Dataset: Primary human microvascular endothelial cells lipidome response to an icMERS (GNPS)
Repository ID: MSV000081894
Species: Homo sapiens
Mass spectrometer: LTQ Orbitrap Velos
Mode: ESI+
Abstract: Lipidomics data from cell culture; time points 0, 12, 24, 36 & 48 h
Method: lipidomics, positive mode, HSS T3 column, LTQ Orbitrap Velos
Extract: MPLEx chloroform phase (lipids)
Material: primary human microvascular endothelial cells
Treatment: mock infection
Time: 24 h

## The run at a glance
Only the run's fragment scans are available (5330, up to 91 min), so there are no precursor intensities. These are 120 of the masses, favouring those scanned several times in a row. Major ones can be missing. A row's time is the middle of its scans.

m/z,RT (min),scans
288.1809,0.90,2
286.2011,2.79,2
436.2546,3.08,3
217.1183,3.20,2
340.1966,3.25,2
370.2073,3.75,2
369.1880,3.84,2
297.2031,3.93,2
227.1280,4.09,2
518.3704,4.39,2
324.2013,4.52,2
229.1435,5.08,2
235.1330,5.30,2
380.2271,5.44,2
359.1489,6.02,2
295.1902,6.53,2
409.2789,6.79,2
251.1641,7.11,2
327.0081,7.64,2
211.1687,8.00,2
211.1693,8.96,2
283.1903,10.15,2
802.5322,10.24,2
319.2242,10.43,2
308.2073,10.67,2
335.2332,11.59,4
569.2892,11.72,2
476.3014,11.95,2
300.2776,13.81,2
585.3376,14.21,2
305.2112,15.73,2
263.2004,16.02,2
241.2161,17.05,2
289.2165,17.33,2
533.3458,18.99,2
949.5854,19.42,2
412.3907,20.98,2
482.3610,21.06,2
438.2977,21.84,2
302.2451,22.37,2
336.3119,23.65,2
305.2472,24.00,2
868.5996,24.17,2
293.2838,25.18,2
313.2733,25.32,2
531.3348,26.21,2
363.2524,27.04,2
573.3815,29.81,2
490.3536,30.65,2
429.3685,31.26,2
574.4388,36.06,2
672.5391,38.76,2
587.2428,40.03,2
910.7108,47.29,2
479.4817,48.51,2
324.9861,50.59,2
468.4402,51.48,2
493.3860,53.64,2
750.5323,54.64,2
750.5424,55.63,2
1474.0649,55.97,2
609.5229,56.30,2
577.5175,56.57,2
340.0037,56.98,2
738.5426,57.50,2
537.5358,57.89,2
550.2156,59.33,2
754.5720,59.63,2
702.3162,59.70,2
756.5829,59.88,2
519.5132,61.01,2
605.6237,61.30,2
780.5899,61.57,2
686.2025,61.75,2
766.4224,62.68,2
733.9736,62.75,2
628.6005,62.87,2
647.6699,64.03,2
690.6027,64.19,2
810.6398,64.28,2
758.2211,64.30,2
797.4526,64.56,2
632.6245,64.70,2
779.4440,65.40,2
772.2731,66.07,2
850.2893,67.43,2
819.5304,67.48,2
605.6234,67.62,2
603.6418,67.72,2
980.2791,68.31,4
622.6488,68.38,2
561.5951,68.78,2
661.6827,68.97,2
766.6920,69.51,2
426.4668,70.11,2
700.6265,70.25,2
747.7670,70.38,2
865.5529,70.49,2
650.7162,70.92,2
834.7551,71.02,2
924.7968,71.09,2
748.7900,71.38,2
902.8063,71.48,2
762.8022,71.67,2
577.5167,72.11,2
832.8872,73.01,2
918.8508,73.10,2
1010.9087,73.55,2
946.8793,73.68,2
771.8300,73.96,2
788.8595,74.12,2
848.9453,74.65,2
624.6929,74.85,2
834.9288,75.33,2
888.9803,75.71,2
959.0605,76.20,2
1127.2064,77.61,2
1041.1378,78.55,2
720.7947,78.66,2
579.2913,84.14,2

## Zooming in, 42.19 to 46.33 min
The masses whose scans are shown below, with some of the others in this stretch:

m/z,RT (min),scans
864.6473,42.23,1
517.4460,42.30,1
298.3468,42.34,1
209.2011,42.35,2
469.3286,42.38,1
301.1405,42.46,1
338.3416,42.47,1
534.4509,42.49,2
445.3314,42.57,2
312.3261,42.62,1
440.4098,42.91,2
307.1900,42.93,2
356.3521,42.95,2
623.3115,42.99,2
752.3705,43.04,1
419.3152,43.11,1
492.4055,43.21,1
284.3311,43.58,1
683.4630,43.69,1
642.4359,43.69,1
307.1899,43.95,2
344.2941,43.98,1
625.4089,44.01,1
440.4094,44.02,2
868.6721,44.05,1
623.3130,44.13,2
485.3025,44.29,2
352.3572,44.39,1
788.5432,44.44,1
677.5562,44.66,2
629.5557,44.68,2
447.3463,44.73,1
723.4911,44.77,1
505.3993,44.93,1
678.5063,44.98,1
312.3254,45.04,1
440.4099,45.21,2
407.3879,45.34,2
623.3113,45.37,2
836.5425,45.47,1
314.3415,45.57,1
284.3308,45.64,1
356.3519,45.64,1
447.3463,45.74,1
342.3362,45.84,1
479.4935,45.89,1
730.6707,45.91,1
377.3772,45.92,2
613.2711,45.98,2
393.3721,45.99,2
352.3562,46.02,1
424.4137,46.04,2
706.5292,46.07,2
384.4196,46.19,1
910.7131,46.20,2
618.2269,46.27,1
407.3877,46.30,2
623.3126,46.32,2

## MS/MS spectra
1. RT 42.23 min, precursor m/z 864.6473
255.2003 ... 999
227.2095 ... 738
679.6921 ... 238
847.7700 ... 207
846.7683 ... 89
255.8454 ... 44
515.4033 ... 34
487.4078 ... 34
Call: Best ion formula, uncertain: C50H91NO8P+.

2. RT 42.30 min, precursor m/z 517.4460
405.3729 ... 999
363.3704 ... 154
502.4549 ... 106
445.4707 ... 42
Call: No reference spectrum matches. Tentative formulas, best first: C30H61O6+ 0.32.

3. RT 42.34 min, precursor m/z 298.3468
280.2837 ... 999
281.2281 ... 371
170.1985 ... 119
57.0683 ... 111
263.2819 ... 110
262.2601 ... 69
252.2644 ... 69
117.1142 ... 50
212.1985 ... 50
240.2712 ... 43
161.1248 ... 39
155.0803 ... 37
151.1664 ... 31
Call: Best ion formula, uncertain: C20H44N+. Much of the strong signal is not assigned to this ion.

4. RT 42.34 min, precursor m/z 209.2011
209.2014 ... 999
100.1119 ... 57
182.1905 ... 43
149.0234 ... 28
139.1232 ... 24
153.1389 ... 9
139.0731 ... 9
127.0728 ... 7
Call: Likely formula C13H24N2 ([M+H]+, ion C13H25N2+). Confidence 0.80.
Peaks: m/z 100.1119 C6H14N+ | m/z 139.1232 C8H15N2+ | m/z 153.1389 C9H17N2+ | m/z 182.1905 C12H24N+ | m/z 209.2014 C13H25N2+ precursor

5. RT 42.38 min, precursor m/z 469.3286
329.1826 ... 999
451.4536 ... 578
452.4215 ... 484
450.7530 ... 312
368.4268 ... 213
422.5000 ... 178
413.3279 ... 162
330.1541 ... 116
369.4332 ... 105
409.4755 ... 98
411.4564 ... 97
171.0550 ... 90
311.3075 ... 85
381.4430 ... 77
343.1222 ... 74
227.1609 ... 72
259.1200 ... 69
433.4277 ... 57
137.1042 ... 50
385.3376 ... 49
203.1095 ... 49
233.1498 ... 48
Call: Best ion formula, uncertain: C28H46NaO4+. This ion alone may not settle the call.

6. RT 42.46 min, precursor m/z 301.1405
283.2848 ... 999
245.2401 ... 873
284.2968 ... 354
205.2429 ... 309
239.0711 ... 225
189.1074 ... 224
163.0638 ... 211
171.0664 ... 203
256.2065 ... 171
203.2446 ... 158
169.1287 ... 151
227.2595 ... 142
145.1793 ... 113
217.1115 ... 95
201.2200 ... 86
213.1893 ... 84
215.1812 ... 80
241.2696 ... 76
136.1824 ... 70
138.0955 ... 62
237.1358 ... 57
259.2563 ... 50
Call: Best ion formula, uncertain: C16H22NaO4+. This scan alone may not settle the call. Much of the strong signal is not assigned to this ion.

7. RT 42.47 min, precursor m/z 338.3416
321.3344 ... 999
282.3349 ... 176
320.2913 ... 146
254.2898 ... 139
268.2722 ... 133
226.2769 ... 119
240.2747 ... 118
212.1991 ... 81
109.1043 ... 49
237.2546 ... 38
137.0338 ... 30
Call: Best ion formula, uncertain: C22H44NO+. This ion alone may not settle the call. Much of the strong signal is not assigned to this ion.

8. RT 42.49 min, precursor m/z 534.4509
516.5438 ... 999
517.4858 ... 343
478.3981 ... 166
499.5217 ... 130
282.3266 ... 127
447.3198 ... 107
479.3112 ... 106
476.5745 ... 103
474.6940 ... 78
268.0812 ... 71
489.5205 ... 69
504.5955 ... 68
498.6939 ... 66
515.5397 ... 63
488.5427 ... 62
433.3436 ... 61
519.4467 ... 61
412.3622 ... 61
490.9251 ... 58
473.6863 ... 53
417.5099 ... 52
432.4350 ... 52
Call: Best ion formula, uncertain: C33H60NO4+. Much of the strong signal is not assigned to this ion.

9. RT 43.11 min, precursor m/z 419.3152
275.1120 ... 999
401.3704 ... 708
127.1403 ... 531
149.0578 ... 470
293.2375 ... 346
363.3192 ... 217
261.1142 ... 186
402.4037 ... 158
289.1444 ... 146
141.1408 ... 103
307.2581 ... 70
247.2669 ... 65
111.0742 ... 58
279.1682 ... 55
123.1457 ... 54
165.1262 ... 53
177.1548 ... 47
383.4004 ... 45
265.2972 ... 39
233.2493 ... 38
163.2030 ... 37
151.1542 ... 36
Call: Composition C26H43O4+; not identified further. This scan alone may not settle the call. Much of the strong signal is not assigned to this ion.

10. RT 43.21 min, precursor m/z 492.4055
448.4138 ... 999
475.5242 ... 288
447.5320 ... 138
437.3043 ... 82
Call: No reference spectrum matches. Tentative formulas, best first: C30H54NO4+ 0.34.

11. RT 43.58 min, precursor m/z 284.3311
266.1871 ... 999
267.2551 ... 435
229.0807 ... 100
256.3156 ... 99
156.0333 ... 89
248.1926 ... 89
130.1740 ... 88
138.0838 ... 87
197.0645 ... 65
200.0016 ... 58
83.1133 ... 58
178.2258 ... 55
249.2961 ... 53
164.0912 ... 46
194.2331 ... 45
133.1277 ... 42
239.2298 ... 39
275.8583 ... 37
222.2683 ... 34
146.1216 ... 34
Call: Best ion formula, uncertain: C19H42N+.

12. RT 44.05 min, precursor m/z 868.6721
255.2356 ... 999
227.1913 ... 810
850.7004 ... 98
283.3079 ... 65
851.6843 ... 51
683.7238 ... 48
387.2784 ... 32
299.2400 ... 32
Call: Composition C46H94NO13+; not identified further. This scan alone may not settle the call. Much of the strong signal is not assigned to this ion.

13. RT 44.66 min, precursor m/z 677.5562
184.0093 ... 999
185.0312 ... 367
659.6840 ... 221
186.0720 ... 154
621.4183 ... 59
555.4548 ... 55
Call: Composition C37H78N2O6P+; not identified further. This scan alone may not settle the call. Much of the strong signal is not assigned to this ion.

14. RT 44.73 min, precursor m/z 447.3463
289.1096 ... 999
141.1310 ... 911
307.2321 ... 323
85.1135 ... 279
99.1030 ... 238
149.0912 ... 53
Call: Best ion formula, uncertain: C28H47O4+. Much of the strong signal is not assigned to this ion.

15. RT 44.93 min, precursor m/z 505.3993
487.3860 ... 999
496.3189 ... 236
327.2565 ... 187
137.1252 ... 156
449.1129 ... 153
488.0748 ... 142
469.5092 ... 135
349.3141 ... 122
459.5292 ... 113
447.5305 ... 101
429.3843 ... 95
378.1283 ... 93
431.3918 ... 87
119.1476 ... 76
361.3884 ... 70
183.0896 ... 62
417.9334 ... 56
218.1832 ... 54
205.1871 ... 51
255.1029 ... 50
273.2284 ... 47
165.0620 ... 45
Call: Best ion formula, uncertain: C30H53N2O4+.

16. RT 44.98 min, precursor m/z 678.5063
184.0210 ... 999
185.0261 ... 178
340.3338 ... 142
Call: Composition C36H73NO8P+; not identified further.

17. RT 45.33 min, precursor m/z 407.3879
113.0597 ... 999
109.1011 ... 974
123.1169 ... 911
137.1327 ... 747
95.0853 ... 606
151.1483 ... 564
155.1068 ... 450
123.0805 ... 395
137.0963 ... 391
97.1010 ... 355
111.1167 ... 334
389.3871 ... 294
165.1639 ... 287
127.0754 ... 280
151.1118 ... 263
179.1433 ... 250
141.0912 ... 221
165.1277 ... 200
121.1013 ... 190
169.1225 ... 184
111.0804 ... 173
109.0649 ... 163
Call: Composition C27H51O2+; not identified further. Confidence 0.94.
Peaks: m/z 95.0853 C7H11+ | m/z 97.1010 C7H13+ | m/z 109.0649 C7H9O+ | m/z 109.1011 C8H13+ | m/z 111.0804 C7H11O+ | m/z 111.1167 C8H15+ | m/z 113.0597 C6H9O2+ | m/z 121.1013 C9H13+ | m/z 123.0805 C8H11O+ | m/z 123.1169 C9H15+ | m/z 127.0754 C7H11O2+ | m/z 137.0963 C9H13O+ | m/z 137.1327 C10H17+ | m/z 141.0912 C8H13O2+ | m/z 151.1118 C10H15O+ | m/z 151.1483 C11H19+ | m/z 155.1068 C9H15O2+ | m/z 165.1277 C11H17O+ | m/z 165.1639 C12H21+ | m/z 169.1225 C10H17O2+ | m/z 179.1433 C12H19O+

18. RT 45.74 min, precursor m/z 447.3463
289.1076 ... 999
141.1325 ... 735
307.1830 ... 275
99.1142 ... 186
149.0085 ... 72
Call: Best ion formula, uncertain: C28H47O4+. Much of the strong signal is not assigned to this ion.

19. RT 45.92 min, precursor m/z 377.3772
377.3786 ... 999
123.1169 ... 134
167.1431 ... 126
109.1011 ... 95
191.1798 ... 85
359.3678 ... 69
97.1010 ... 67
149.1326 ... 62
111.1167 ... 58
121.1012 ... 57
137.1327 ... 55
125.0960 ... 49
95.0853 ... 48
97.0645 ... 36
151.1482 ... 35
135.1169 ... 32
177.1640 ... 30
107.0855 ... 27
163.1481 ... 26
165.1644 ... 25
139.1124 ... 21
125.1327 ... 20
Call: Best ion formula, uncertain: C26H49O+. Confidence 0.81.
Peaks: m/z 95.0853 C7H11+ | m/z 97.0645 C6H9O+ | m/z 97.1010 C7H13+ | m/z 107.0855 C8H11+ | m/z 109.1011 C8H13+ | m/z 111.1167 C8H15+ | m/z 121.1012 C9H13+ | m/z 123.1169 C9H15+ | m/z 125.0960 C8H13O+ | m/z 125.1327 C9H17+ | m/z 135.1169 C10H15+ | m/z 137.1327 C10H17+ | m/z 139.1124 C9H15O+ | m/z 149.1326 C11H17+ | m/z 151.1482 C11H19+ | m/z 163.1481 C12H19+ | m/z 165.1644 C12H21+ | m/z 167.1431 C11H19O+ | m/z 177.1640 C13H21+ | m/z 191.1798 C14H23+ | m/z 359.3678 C26H47+ | m/z 377.3786 C26H49O+ precursor

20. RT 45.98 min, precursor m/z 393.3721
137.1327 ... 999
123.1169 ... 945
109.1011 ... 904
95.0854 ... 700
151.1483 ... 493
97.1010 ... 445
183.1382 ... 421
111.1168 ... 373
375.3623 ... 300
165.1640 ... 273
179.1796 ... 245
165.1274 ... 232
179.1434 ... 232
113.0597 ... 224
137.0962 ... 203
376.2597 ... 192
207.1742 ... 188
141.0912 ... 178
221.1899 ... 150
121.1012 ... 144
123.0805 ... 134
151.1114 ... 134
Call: Best ion formula, uncertain: C26H49O2+. Confidence 0.82.
Peaks: m/z 95.0854 C7H11+ | m/z 97.1010 C7H13+ | m/z 109.1011 C8H13+ | m/z 111.1168 C8H15+ | m/z 113.0597 C6H9O2+ | m/z 121.1012 C9H13+ | m/z 123.0805 C8H11O+ | m/z 123.1169 C9H15+ | m/z 137.0962 C9H13O+ | m/z 137.1327 C10H17+ | m/z 141.0912 C8H13O2+ | m/z 151.1114 C10H15O+ | m/z 151.1483 C11H19+ | m/z 165.1274 C11H17O+ | m/z 165.1640 C12H21+ | m/z 179.1434 C12H19O+ | m/z 179.1796 C13H23+ | m/z 183.1382 C11H19O2+ | m/z 207.1742 C14H23O+ | m/z 221.1899 C15H25O+ | m/z 375.3623 C26H47O+

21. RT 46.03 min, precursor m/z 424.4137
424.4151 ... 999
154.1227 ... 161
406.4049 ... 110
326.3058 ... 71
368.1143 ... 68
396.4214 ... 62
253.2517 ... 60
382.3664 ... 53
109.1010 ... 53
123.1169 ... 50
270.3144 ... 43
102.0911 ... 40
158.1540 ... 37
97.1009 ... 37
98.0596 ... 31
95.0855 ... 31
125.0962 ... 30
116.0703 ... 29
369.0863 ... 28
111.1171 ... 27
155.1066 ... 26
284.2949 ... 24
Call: Formula C27H53NO2 ([M+H]+), rings plus double bonds: 2. No structure assigned.
Peaks: m/z 95.0855 C7H11+ | m/z 97.1009 C7H13+ | m/z 98.0596 C5H8NO+ | m/z 102.0911 C5H12NO+ | m/z 109.1010 C8H13+ | m/z 111.1171 C8H15+ | m/z 116.0703 C5H10NO2+ | m/z 123.1169 C9H15+ | m/z 125.0962 C8H13O+ | m/z 154.1227 C9H16NO+ | m/z 155.1066 C9H15O2+ | m/z 158.1540 C9H20NO+ | m/z 253.2517 C17H33O+ | m/z 284.2949 C18H38NO+ | m/z 326.3058 C20H40NO2+ | m/z 396.4214 C26H54NO+ | m/z 406.4049 C27H52NO+ | m/z 424.4151 C27H54NO2+ precursor

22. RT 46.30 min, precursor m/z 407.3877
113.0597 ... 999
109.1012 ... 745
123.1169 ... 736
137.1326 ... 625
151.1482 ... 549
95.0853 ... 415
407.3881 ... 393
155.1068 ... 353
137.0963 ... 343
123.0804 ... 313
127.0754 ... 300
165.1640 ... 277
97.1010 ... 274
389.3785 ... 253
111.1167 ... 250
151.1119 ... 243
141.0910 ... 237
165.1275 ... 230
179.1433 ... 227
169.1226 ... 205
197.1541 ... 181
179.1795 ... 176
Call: Composition C27H51O2+; not identified further. Confidence 0.94.
Peaks: m/z 95.0853 C7H11+ | m/z 97.1010 C7H13+ | m/z 109.1012 C8H13+ | m/z 111.1167 C8H15+ | m/z 113.0597 C6H9O2+ | m/z 123.0804 C8H11O+ | m/z 123.1169 C9H15+ | m/z 127.0754 C7H11O2+ | m/z 137.0963 C9H13O+ | m/z 137.1326 C10H17+ | m/z 141.0910 C8H13O2+ | m/z 151.1119 C10H15O+ | m/z 151.1482 C11H19+ | m/z 155.1068 C9H15O2+ | m/z 165.1275 C11H17O+ | m/z 165.1640 C12H21+ | m/z 169.1226 C10H17O2+ | m/z 179.1433 C12H19O+ | m/z 179.1795 C13H23+ | m/z 197.1541 C12H21O2+ | m/z 389.3785 C27H49O+ | m/z 407.3881 C27H51O2+ precursor

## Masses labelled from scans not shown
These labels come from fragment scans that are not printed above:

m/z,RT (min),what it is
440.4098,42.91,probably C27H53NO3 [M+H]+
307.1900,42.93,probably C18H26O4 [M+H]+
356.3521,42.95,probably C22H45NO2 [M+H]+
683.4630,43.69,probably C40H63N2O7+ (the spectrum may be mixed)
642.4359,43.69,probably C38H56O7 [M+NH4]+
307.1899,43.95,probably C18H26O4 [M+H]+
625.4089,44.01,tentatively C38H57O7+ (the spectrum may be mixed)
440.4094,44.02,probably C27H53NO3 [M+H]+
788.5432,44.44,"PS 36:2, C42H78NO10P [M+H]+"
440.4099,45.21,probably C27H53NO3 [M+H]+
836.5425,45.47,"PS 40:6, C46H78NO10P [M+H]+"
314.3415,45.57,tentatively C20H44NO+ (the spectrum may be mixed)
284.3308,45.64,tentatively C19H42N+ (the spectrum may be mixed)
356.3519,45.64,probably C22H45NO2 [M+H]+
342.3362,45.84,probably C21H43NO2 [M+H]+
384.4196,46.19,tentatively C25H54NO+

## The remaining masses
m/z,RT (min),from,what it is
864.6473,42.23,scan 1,tentatively C50H91NO8P+
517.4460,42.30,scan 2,unknown
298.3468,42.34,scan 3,tentatively C20H44N+ (the spectrum may be mixed)
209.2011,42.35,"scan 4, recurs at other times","probably C13H24N2 [M+H]+ (perhaps background, or a peak's tail)"
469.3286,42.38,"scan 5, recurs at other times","tentatively C28H46NaO4+ (perhaps background, or a peak's tail)"
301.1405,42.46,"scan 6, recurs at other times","tentatively C16H22NaO4+ (the spectrum may be mixed) (perhaps background, or a peak's tail)"
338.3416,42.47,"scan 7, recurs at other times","tentatively C22H44NO+ (the spectrum may be mixed) (perhaps background, or a peak's tail)"
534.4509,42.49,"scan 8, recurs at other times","tentatively C33H60NO4+ (the spectrum may be mixed) (perhaps background, or a peak's tail)"
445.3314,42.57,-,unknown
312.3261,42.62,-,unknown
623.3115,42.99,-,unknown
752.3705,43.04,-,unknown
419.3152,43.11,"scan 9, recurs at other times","probably C26H43O4+ (the spectrum may be mixed) (perhaps background, or a peak's tail)"
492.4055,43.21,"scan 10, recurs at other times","unknown (perhaps background, or a peak's tail)"
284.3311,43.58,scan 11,tentatively C19H42N+
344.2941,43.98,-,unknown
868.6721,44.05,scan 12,probably C46H94NO13+ (the spectrum may be mixed)
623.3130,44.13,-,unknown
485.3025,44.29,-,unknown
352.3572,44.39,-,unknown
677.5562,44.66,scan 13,probably C37H78N2O6P+ (the spectrum may be mixed)
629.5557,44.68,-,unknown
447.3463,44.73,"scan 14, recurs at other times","tentatively C28H47O4+ (the spectrum may be mixed) (perhaps background, or a peak's tail)"
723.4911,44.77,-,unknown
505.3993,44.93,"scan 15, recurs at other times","tentatively C30H53N2O4+ (perhaps background, or a peak's tail)"
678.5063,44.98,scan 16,probably C36H73NO8P+
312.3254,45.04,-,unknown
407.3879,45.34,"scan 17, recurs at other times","C27H51O2+ (perhaps background, or a peak's tail)"
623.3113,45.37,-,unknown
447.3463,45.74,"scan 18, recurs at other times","tentatively C28H47O4+ (the spectrum may be mixed) (perhaps background, or a peak's tail)"
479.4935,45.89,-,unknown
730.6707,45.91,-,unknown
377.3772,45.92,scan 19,tentatively C26H49O+
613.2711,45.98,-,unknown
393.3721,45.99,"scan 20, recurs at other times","tentatively C26H49O2+ (perhaps background, or a peak's tail)"
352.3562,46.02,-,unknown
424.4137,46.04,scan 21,probably C27H53NO2 [M+H]+
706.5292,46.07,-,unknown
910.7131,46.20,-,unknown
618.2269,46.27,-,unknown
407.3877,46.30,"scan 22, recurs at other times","C27H51O2+ (perhaps background, or a peak's tail)"
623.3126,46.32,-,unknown